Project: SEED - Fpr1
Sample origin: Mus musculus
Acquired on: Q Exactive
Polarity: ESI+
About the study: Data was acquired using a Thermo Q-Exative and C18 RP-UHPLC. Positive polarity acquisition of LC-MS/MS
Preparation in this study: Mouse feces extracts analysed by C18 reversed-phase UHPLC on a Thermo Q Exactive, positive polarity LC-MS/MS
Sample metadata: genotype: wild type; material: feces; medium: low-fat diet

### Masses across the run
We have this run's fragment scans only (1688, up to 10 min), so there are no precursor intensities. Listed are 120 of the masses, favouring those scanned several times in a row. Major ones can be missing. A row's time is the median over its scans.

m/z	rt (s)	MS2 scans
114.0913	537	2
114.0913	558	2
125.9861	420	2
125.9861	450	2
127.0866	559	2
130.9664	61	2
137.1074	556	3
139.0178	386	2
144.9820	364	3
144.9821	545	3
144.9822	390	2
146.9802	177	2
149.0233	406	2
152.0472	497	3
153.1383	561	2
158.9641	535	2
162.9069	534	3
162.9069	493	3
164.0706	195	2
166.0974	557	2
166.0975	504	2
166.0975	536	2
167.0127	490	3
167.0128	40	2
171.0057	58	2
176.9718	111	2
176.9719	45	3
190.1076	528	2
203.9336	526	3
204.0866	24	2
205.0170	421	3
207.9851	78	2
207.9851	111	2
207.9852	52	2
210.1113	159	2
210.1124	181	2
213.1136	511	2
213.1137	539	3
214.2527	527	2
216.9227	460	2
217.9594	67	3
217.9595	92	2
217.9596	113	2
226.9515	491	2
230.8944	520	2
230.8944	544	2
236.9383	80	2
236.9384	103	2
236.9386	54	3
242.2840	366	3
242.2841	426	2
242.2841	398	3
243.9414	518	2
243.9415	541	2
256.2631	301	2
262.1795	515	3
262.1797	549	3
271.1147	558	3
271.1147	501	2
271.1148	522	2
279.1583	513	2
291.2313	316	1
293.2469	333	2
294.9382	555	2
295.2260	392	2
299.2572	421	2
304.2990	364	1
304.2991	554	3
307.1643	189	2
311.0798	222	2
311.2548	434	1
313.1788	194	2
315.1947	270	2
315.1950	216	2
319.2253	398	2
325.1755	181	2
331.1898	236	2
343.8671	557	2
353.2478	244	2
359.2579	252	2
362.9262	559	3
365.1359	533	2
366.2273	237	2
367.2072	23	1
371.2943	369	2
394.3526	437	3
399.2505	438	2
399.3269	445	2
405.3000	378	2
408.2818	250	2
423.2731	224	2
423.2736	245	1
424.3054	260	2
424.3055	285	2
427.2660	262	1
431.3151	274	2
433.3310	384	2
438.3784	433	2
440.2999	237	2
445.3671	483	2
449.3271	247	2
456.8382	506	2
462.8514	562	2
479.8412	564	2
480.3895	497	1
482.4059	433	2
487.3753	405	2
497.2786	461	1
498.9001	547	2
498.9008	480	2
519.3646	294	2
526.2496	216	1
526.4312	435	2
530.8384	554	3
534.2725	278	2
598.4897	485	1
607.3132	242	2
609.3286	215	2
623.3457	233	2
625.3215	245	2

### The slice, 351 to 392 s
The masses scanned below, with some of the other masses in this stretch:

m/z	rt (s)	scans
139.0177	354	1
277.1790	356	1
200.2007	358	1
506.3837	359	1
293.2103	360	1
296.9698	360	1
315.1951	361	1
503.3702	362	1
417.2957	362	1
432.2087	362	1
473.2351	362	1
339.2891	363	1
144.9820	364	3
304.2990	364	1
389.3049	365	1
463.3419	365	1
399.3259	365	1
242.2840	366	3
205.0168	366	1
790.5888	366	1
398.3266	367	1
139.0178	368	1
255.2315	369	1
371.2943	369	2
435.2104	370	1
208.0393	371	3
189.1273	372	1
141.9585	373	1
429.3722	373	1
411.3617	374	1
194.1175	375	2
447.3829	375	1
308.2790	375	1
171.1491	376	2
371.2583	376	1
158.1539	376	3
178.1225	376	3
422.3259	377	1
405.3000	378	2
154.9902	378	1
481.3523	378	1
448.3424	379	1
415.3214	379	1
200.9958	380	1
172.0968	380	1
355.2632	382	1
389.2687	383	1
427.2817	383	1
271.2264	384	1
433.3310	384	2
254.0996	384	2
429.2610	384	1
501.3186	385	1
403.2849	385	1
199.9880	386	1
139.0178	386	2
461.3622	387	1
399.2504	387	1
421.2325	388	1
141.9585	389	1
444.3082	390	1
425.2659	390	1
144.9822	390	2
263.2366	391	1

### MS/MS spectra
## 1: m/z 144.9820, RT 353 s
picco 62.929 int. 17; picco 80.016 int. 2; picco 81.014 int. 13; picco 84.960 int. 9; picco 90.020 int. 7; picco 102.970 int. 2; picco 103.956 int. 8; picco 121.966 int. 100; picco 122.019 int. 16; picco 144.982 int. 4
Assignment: Reads as inorganic or metal-containing ion. (p = 0.80)

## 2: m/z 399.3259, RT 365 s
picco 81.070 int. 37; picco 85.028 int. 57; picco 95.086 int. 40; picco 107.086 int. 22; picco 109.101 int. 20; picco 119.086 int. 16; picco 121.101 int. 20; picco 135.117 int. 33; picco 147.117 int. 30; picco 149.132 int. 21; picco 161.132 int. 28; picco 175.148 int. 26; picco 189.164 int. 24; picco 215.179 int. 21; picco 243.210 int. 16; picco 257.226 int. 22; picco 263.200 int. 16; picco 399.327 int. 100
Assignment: The ion is C27H43O2+. (p = 0.99). Likely class: Steroids and steroid derivatives.
Peak assignments: 399.327 C27H43O2+ (precursor); 263.200 C17H27O2+; 257.226 C19H29+; 243.210 C18H27+; 215.179 C16H23+; 189.164 C14H21+; 175.148 C13H19+; 161.132 C12H17+; 149.132 C11H17+; 147.117 C11H15+; 135.117 C10H15+; 121.101 C9H13+; 119.086 C9H11+; 109.101 C8H13+; 107.086 C8H11+; 95.086 C7H11+; 85.028 C4H5O2+; 81.070 C6H9+
Structure candidates, most likely first: 0.10 3-hydroxy-5-cholestenoic acid, CC(CCCC(C)C1CCC2C3CC=C4CC(O)CCC4(C)C3CCC12C)C(=O)O as [M+H-H2O]+; 0.03 3beta,7beta-Dihydroxy-5beta-cholestan-26-oic acid, CC(CCCC(C)C1CCC2C3C(O)CC4CC(O)CCC4(C)C3CCC12C)C(=O)O as [M+H-2H2O]+; 0.87 none of these

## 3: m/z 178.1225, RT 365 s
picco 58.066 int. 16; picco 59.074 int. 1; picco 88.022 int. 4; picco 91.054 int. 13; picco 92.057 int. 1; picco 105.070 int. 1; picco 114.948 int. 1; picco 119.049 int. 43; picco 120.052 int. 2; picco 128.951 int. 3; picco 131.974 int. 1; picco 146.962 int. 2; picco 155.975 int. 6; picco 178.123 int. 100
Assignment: The ion is C11H16NO+. (p = 1.00).
Peak assignments: 178.123 C11H16NO+ (precursor); 119.049 C8H7O+ (C3H9N lost); 91.054 C7H7+ (C4H9NO lost); 58.066 C3H8N+
Structure candidates for C11H16NO [M]+, most likely first: 0.34 (3-formylphenyl)methyl-trimethylazanium, C[N+](C)(C)Cc1cccc(C=O)c1; 0.27 (2-formylphenyl)methyl-trimethylazanium, C[N+](C)(C)Cc1ccccc1C=O; 0.16 trimethyl(phenacyl)azanium, C[N+](C)(C)CC(=O)c1ccccc1; 0.04 (4-formylphenyl)methyl-trimethylazanium, C[N+](C)(C)Cc1ccc(C=O)cc1; 0.19 none of these

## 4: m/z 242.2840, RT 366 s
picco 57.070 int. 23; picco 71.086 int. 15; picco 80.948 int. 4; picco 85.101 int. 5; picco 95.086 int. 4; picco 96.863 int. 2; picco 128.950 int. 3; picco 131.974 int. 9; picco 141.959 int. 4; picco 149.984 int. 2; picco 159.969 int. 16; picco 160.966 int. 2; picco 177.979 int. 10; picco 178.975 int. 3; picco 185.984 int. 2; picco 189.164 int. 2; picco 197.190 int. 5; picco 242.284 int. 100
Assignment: The ion is C16H36N+. This scan alone may not settle the call.

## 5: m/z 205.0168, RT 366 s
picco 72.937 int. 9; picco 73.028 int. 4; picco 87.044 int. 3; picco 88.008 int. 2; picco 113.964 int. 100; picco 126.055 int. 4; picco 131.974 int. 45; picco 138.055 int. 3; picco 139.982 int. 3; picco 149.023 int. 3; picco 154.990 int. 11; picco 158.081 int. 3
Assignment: Reads as inorganic or metal-containing ion. (p = 0.80)

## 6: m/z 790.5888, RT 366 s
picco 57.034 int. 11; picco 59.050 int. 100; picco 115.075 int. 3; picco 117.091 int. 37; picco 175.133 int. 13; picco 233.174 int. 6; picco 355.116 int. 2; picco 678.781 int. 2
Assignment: [M+NH4]+ of C39H80O14, probably CC(O)COC(C)COC(C)COC(C)COC(C)COC(C)COC(C)COC(C)COC(C)COC(C)COC(C)COC(C)COC(C)CO. (p = 0.77). Likely class: Organooxygen compounds.
Peak assignments: 233.174 C12H25O4+; 175.133 C9H19O3+; 117.091 C6H13O2+; 59.050 C3H7O+; 57.034 C3H5O+
Structure candidates for C39H80O14 [M+NH4]+, most likely first: 0.77 CC(O)COC(C)COC(C)COC(C)COC(C)COC(C)COC(C)COC(C)COC(C)COC(C)COC(C)COC(C)COC(C)CO; 0.23 none of these

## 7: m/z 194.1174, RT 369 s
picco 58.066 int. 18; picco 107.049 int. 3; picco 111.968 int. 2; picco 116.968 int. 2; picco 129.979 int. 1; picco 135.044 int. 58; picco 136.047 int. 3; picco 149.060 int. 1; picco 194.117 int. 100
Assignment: Tentatively (4-carboxyphenyl)methyl-trimethylazanium, C[N+](C)(C)Cc1ccc(C(=O)O)cc1 (C11H16NO2, [M]+). (p = 0.58).
Peak assignments: 194.117 C11H16NO2+ (precursor); 135.044 C8H7O2+ (C3H9N lost); 107.049 C7H7O+ (C4H9NO lost); 58.066 C3H8N+
Structure candidates for C11H16NO2 [M]+, most likely first: 0.58 (4-carboxyphenyl)methyl-trimethylazanium, C[N+](C)(C)Cc1ccc(C(=O)O)cc1; 0.06 (3-carboxyphenyl)methyl-trimethylazanium, C[N+](C)(C)Cc1cccc(C(=O)O)c1; 0.36 none of these

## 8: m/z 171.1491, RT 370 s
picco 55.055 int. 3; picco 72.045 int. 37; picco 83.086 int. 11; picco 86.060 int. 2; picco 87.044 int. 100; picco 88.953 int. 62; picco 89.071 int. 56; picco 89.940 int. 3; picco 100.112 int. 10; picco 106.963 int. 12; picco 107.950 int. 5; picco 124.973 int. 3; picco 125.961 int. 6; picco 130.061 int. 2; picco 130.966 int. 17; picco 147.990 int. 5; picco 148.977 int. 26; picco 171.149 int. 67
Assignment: C9H19N2O+; most likely C9H18N2O as [M+H]+. No structure assigned. Much of the strong signal is not assigned to this ion.

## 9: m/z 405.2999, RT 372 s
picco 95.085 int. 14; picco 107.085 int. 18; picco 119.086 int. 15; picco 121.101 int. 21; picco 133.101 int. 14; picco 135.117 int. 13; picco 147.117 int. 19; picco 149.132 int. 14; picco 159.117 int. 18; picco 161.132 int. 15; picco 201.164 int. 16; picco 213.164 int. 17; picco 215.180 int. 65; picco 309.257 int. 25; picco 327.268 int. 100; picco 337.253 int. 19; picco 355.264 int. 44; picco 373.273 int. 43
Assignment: Formula C25H40O4, ion [M+H]+. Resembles methyl (3alpha)-3-hydroxy-12-oxocholan-24-oate (COC(=O)CCC(C)C1CCC2C3CCC4CC(O)CCC4(C)C3CC(=O)C12C) but not peak for peak; possibly an isomer.
Peak assignments: 373.273 C24H37O3+ (CH4O lost); 355.264 C24H35O2+; 337.253 C24H33O+; 327.268 C23H35O+ (C2H6O3 lost); 309.257 C23H33+; 215.180 C16H23+; 213.164 C16H21+; 201.164 C15H21+; 161.132 C12H17+; 159.117 C12H15+; 149.132 C11H17+; 147.117 C11H15+; 135.117 C10H15+; 133.101 C10H13+; 121.101 C9H13+; 119.086 C9H11+; 107.085 C8H11+; 95.085 C7H11+

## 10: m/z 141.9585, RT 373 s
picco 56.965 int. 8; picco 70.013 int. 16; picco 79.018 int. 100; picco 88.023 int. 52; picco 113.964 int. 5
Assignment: Reads as inorganic or metal-containing ion. This scan alone may not settle the call. (p = 0.78)

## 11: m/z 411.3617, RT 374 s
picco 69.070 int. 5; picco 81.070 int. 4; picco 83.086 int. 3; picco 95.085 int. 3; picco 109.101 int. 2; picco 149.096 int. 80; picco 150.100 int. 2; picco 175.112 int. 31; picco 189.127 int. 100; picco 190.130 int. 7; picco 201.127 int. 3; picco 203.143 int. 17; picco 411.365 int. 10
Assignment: [M+H]+ of C29H46O; a weak lead is CC(C)=CCCC(C)CCCC(C)=CCCC1(C)CCc2cc(C)c(C)c(C)c2O1 or something close to it. (p = 0.51). Likely class: Prenol lipids.
Peak assignments: 411.365 C29H47O+ (precursor); 203.143 C14H19O+; 189.127 C13H17O+; 175.112 C12H15O+; 149.096 C10H13O+; 81.070 C6H9+; 69.070 C5H9+
Structure candidates, most likely first: 0.09 CC(C)=CCCC(C)CCCC(C)=CCCC1(C)CCc2cc(C)c(C)c(C)c2O1 as [M+H]+; 0.06 CC(C)=CCCC(C)CCCC(C)CCCC1(C)CCc2c(C)c(O)c(C)c(C)c2O1 as [M+H-H2O]+; 0.03 CC(C)=CCCC(C)CCCC(C)=CCCC1(C)CCc2c(C)cc(C)c(C)c2O1 as [M+H]+ (in silico); 0.82 none of these

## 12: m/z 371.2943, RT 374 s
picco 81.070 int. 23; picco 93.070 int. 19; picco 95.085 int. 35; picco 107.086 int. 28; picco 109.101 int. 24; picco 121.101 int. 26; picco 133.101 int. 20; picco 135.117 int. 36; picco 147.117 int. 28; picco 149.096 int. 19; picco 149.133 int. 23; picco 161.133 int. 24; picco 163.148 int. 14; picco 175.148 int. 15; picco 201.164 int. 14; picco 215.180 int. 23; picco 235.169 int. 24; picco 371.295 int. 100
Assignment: The ion is C25H39O2+. (p = 1.00).
Peak assignments: 371.295 C25H39O2+ (precursor); 235.169 C15H23O2+; 215.180 C16H23+; 201.164 C15H21+; 175.148 C13H19+; 163.148 C12H19+; 161.133 C12H17+; 149.133 C11H17+; 149.096 C10H13O+; 147.117 C11H15+; 135.117 C10H15+; 133.101 C10H13+; 121.101 C9H13+; 109.101 C8H13+; 107.086 C8H11+; 95.085 C7H11+; 93.070 C7H9+; 81.070 C6H9+

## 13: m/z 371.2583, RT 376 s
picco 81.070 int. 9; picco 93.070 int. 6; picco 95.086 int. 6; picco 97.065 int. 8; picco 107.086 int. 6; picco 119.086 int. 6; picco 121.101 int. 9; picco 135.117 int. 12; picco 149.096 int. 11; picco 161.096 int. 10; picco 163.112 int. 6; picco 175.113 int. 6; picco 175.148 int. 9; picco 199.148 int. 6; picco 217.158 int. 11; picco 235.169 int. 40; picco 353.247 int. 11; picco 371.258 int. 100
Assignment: C24H35O3+; most likely C24H34O3 as [M+H]+. No structure assigned. (p = 0.72).
Peak assignments: 371.258 C24H35O3+ (precursor); 353.247 C24H33O2+ (H2O lost); 235.169 C15H23O2+; 217.158 C15H21O+; 199.148 C15H19+; 175.148 C13H19+; 175.113 C12H15O+; 163.112 C11H15O+; 161.096 C11H13O+; 149.096 C10H13O+; 135.117 C10H15+; 121.101 C9H13+; 119.086 C9H11+; 107.086 C8H11+; 97.065 C6H9O+; 95.086 C7H11+; 93.070 C7H9+; 81.070 C6H9+

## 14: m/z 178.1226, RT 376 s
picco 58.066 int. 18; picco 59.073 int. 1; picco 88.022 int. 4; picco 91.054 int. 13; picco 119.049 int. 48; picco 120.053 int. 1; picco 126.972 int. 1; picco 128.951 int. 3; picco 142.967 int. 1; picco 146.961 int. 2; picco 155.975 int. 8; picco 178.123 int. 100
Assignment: The ion is C11H16NO+. (p = 1.00).
Peak assignments: 178.123 C11H16NO+ (precursor); 119.049 C8H7O+ (C3H9N lost); 91.054 C7H7+ (C4H9NO lost); 58.066 C3H8N+
Structure candidates for C11H16NO [M]+, most likely first: 0.34 (3-formylphenyl)methyl-trimethylazanium, C[N+](C)(C)Cc1cccc(C=O)c1; 0.27 (2-formylphenyl)methyl-trimethylazanium, C[N+](C)(C)Cc1ccccc1C=O; 0.16 trimethyl(phenacyl)azanium, C[N+](C)(C)CC(=O)c1ccccc1; 0.04 (4-formylphenyl)methyl-trimethylazanium, C[N+](C)(C)Cc1ccc(C=O)cc1; 0.19 none of these

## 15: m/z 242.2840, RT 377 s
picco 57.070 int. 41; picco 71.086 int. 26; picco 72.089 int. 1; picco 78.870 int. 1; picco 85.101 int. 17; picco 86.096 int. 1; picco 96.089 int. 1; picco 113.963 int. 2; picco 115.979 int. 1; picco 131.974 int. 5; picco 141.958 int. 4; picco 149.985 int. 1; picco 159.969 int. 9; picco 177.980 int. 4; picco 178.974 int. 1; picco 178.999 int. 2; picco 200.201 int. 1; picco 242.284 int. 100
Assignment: The ion is C16H36N+. (p = 1.00). Likely class: Organonitrogen compounds.
Peak assignments: 242.284 C16H36N+ (precursor); 85.101 C6H13+; 71.086 C5H11+; 57.070 C4H9+

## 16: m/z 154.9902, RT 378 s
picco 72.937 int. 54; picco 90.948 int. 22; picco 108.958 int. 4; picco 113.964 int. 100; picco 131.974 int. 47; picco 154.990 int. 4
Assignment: Reads as inorganic or metal-containing ion. (p = 0.80)

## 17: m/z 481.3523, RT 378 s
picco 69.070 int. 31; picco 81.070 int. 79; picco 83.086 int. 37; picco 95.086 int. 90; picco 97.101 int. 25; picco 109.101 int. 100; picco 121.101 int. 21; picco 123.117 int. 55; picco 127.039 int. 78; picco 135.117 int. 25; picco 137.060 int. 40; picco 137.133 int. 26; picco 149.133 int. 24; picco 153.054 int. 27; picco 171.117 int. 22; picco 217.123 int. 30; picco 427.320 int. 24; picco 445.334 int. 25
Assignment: C28H49O6+; most likely C28H48O6 as [M+H]+. No structure assigned. (p = 0.81).
Peak assignments: 427.320 C28H43O3+ (3 H2O lost); 217.123 C14H17O2+; 171.117 C13H15+; 153.054 C8H9O3+; 149.133 C11H17+; 137.133 C10H17+; 137.060 C8H9O2+; 135.117 C10H15+; 127.039 C6H7O3+; 123.117 C9H15+; 121.101 C9H13+; 109.101 C8H13+; 97.101 C7H13+; 95.086 C7H11+; 83.086 C6H11+; 81.070 C6H9+; 69.070 C5H9+
Structure candidates for C28H48O6 [M+H]+, most likely first: 0.11 CCCCCCCCCCCCCCCC(O)CC1CC(O)CC2(CC3OC(=O)C=CC3O2)O1; 0.89 none of these

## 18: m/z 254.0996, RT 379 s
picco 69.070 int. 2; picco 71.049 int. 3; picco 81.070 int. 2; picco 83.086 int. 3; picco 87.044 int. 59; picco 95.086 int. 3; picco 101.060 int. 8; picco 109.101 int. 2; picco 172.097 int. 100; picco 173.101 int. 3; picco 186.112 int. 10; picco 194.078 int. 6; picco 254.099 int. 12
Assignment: Tentatively 2-[acetyl(2-acetyloxyethyl)amino]ethyl acetate, CC(=O)OCCN(CCOC(C)=O)C(C)=O (C10H17NO5, [M+Na]+). (p = 0.64). Likely class: Carboxylic acids and derivatives.
Peak assignments: 254.099 C10H17NNaO5+ (precursor); 194.078 C8H13NNaO3+ (C2H4O2 lost); 186.112 C9H16NO3+ (CHNaO2 lost); 172.097 C8H14NO3+ (C2H3NaO2 lost); 101.060 C5H9O2+; 87.044 C4H7O2+
Structure candidates for C10H17NO5 [M+Na]+, most likely first: 0.64 2-[acetyl(2-acetyloxyethyl)amino]ethyl acetate, CC(=O)OCCN(CCOC(C)=O)C(C)=O; 0.36 none of these

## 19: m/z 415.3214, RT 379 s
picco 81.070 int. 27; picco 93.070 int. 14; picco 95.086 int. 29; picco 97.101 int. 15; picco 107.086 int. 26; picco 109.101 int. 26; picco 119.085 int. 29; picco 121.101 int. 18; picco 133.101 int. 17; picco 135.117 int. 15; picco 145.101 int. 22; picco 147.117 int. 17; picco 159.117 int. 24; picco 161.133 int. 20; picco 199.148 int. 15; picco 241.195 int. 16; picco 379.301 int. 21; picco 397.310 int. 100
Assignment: The ion is C27H43O3+. (p = 1.00).
Peak assignments: 397.310 C27H41O2+ (H2O lost); 379.301 C27H39O+ (2 H2O lost); 241.195 C18H25+; 199.148 C15H19+; 161.133 C12H17+; 159.117 C12H15+; 147.117 C11H15+; 145.101 C11H13+; 135.117 C10H15+; 133.101 C10H13+; 121.101 C9H13+; 119.085 C9H11+; 109.101 C8H13+; 107.086 C8H11+; 97.101 C7H13+; 95.086 C7H11+; 93.070 C7H9+; 81.070 C6H9+

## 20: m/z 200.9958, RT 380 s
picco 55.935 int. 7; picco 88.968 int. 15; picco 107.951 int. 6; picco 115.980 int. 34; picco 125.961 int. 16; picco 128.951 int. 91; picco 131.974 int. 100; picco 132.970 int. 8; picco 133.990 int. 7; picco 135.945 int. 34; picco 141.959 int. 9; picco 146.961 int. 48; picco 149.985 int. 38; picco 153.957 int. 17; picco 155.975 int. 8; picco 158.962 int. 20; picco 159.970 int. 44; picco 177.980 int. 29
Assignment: Reads as inorganic or metal-containing ion. (p = 0.80)

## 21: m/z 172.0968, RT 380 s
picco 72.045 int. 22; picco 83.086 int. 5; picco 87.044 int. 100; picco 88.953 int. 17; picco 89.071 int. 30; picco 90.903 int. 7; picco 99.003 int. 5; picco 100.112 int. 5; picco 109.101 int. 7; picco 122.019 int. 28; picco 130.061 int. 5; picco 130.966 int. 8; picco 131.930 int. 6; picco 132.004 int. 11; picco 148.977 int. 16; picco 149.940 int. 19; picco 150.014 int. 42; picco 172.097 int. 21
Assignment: Ion formula probably C8H14NO3+.

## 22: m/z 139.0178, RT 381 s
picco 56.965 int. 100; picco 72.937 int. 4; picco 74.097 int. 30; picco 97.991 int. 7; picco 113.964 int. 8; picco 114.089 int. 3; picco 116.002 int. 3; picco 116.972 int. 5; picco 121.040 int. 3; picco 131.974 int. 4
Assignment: Reads as inorganic or metal-containing ion. (p = 0.80)

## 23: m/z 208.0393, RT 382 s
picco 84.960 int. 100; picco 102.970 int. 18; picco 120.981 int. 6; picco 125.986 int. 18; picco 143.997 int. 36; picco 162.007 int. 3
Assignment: Likely calcium adduct ion: CaC7H10N3O2+. (p = 0.80)

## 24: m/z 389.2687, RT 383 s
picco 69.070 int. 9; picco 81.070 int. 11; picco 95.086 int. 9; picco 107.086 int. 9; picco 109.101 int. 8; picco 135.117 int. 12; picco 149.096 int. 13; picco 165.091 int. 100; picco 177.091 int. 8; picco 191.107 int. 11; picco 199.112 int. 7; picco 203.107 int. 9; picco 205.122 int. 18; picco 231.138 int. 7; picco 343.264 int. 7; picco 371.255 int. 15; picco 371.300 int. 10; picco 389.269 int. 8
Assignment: The ion is C24H37O4+. (p = 1.00). Likely class: Prenol lipids.
Peak assignments: 389.269 C24H37O4+ (precursor); 343.264 C23H35O2+ (CH2O2 lost); 231.138 C15H19O2+; 205.122 C13H17O2+; 203.107 C13H15O2+; 199.112 C14H15O+; 191.107 C12H15O2+; 177.091 C11H13O2+; 165.091 C10H13O2+; 149.096 C10H13O+; 135.117 C10H15+; 109.101 C8H13+; 107.086 C8H11+; 95.086 C7H11+; 81.070 C6H9+; 69.070 C5H9+

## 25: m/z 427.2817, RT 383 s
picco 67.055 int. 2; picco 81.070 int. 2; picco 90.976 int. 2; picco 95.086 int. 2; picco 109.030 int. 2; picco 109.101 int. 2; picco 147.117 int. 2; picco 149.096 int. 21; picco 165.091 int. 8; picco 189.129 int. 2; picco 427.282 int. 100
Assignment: Ion formula probably C27H39O4+. This scan alone may not settle the call. (p = 0.77).
Peak assignments: 427.282 C27H39O4+ (precursor); 165.091 C10H13O2+; 149.096 C10H13O+; 147.117 C11H15+; 109.101 C8H13+; 95.086 C7H11+; 81.070 C6H9+; 67.055 C5H7+

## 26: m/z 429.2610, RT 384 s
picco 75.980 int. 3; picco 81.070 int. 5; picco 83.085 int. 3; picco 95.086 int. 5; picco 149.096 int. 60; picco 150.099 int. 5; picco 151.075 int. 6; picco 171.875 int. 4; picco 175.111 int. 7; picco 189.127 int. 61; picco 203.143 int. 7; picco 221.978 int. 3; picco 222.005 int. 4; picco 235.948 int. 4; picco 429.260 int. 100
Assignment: Ion formula probably C19H42O8P+. This ion alone may not settle the call. (p = 0.53).
Peak assignments: 429.260 C19H42O8P+ (precursor); 203.143 C14H19O+; 189.127 C13H17O+; 175.111 C12H15O+; 151.075 C9H11O2+; 149.096 C10H13O+; 95.086 C7H11+; 83.085 C6H11+; 81.070 C6H9+

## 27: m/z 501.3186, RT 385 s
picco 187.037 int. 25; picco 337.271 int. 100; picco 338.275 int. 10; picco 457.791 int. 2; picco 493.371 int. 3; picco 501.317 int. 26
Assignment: Ion formula probably C28H46NaO6+. (p = 0.72).
Peak assignments: 501.317 C28H46NaO6+ (precursor); 337.271 C19H38NaO3+; 187.037 C9H8NaO3+

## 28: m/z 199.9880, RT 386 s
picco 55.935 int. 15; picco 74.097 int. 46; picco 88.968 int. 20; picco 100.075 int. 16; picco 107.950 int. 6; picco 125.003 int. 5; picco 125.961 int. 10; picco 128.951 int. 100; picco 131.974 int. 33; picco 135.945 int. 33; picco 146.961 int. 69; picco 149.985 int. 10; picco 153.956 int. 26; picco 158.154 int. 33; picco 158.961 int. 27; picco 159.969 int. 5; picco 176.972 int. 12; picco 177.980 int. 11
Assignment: Reads as inorganic or metal-containing ion. (p = 0.80)

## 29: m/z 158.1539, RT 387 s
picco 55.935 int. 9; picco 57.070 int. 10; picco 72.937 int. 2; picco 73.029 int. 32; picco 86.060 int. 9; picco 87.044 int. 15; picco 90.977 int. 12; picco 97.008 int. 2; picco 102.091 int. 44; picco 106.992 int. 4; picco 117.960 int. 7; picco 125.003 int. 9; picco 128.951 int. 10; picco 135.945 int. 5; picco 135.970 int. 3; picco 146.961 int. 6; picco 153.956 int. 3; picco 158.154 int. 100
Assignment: C9H20NO+; most likely C9H19NO as [M+H]+. No structure assigned.

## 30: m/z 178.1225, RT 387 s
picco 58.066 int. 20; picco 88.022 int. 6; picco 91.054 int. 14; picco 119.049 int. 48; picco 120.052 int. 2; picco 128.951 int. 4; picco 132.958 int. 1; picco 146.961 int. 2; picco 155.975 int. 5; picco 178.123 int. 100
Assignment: The ion is C11H16NO+. (p = 1.00).
Peak assignments: 178.123 C11H16NO+ (precursor); 119.049 C8H7O+ (C3H9N lost); 91.054 C7H7+ (C4H9NO lost); 58.066 C3H8N+
Structure candidates for C11H16NO [M]+, most likely first: 0.34 (3-formylphenyl)methyl-trimethylazanium, C[N+](C)(C)Cc1cccc(C=O)c1; 0.27 (2-formylphenyl)methyl-trimethylazanium, C[N+](C)(C)Cc1ccccc1C=O; 0.16 trimethyl(phenacyl)azanium, C[N+](C)(C)CC(=O)c1ccccc1; 0.04 (4-formylphenyl)methyl-trimethylazanium, C[N+](C)(C)Cc1ccc(C=O)cc1; 0.19 none of these

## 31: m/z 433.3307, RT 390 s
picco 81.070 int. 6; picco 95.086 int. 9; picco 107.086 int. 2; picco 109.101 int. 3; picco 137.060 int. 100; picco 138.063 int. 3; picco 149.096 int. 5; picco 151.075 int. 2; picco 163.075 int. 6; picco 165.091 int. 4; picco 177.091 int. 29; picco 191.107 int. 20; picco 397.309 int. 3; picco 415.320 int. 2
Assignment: The ion is C27H45O4+. (p = 1.00). Likely class: Prenol lipids.
Peak assignments: 191.107 C12H15O2+; 177.091 C11H13O2+; 163.075 C10H11O2+; 149.096 C10H13O+; 137.060 C8H9O2+; 95.086 C7H11+; 81.070 C6H9+

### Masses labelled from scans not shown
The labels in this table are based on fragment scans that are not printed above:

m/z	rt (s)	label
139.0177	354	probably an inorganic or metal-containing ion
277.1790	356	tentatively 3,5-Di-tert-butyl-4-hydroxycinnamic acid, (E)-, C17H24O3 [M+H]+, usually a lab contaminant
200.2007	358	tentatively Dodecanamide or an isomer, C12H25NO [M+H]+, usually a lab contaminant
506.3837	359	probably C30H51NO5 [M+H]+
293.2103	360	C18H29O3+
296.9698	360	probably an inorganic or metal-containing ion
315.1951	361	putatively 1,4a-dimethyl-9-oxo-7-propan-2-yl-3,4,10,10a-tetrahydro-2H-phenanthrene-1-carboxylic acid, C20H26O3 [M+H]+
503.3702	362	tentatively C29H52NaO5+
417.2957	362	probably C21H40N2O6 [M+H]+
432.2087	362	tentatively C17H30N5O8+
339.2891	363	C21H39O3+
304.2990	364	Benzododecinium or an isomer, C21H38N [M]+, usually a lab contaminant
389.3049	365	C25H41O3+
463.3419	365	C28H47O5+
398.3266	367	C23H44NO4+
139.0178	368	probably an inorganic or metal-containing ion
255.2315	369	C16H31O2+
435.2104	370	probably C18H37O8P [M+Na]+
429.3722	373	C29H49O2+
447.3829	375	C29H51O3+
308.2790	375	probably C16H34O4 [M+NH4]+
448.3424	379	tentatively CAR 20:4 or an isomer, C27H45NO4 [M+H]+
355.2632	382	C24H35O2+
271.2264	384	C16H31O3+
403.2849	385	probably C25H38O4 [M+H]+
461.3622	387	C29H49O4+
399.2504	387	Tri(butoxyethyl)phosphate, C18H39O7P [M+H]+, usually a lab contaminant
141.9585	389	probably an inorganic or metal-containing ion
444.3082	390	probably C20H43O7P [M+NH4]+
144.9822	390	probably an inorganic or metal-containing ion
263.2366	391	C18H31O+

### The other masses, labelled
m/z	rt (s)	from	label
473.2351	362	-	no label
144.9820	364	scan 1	probably an inorganic or metal-containing ion
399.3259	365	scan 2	C27H43O2+
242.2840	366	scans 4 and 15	probably C16H36N+
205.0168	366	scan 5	probably an inorganic or metal-containing ion
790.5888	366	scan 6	likely CC(O)COC(C)COC(C)COC(C)COC(C)COC(C)COC(C)COC(C)COC(C)COC(C)COC(C)COC(C)COC(C)CO, C39H80O14 [M+NH4]+, usually a lab contaminant
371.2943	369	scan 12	C25H39O2+
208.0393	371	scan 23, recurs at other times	probably a calcium adduct ion (perhaps background, or a peak's tail)
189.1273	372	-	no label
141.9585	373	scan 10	probably an inorganic or metal-containing ion
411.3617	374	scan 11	tentatively CC(C)=CCCC(C)CCCC(C)=CCCC1(C)CCc2cc(C)c(C)c(C)c2O1 or an isomer, C29H46O [M+H]+
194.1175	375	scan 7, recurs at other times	tentatively (4-carboxyphenyl)methyl-trimethylazanium, C11H16NO2 [M]+, usually a lab contaminant (perhaps background, or a peak's tail)
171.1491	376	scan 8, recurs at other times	probably C9H18N2O [M+H]+ (the spectrum may be mixed) (perhaps background, or a peak's tail)
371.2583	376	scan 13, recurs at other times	probably C24H34O3 [M+H]+ (perhaps background, or a peak's tail)
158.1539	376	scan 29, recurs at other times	probably C9H19NO [M+H]+ (perhaps background, or a peak's tail)
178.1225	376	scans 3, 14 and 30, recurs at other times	C11H16NO+ (perhaps background, or a peak's tail)
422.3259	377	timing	probably [M+NH4]+ of the molecule that gives 405.3000 (C25H40O4)
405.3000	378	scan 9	tentatively methyl (3alpha)-3-hydroxy-12-oxocholan-24-oate or an isomer, C25H40O4 [M+H]+
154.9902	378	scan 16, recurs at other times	probably an inorganic or metal-containing ion (perhaps background, or a peak's tail)
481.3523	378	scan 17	probably C28H48O6 [M+H]+
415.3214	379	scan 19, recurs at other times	C27H43O3+ (perhaps background, or a peak's tail)
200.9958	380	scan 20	probably an inorganic or metal-containing ion
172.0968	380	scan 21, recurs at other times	tentatively C8H14NO3+ (perhaps background, or a peak's tail)
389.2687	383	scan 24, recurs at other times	C24H37O4+ (perhaps background, or a peak's tail)
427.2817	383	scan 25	tentatively C27H39O4+
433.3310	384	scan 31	C27H45O4+
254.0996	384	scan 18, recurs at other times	tentatively 2-[acetyl(2-acetyloxyethyl)amino]ethyl acetate, C10H17NO5 [M+Na]+, usually a lab contaminant (perhaps background, or a peak's tail)
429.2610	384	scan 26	tentatively C19H42O8P+
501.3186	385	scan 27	tentatively C28H46NaO6+
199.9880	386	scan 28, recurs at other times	probably an inorganic or metal-containing ion (perhaps background, or a peak's tail)
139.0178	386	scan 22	probably an inorganic or metal-containing ion
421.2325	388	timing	probably [M+Na]+ of the molecule that gives 399.2504 (Tri(butoxyethyl)phosphate), usually a lab contaminant
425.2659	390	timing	probably [M+Na]+ of the molecule that gives 403.2849 (C25H38O4)

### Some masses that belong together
- At 378 s, 2 masses probably come from one molecule, tentatively methyl (3alpha)-3-hydroxy-12-oxocholan-24-oate or an isomer (C25H40O4): 405.3000 [M+H]+ and 422.3259 [M+NH4]+.
- At 385 s, 2 masses probably come from one molecule, C25H38O4: 403.2849 [M+H]+ and 425.2659 [M+Na]+.
- At 387 s, 2 masses probably come from one molecule, Tri(butoxyethyl)phosphate (C18H39O7P), usually a lab contaminant: 399.2504 [M+H]+ and 421.2325 [M+Na]+.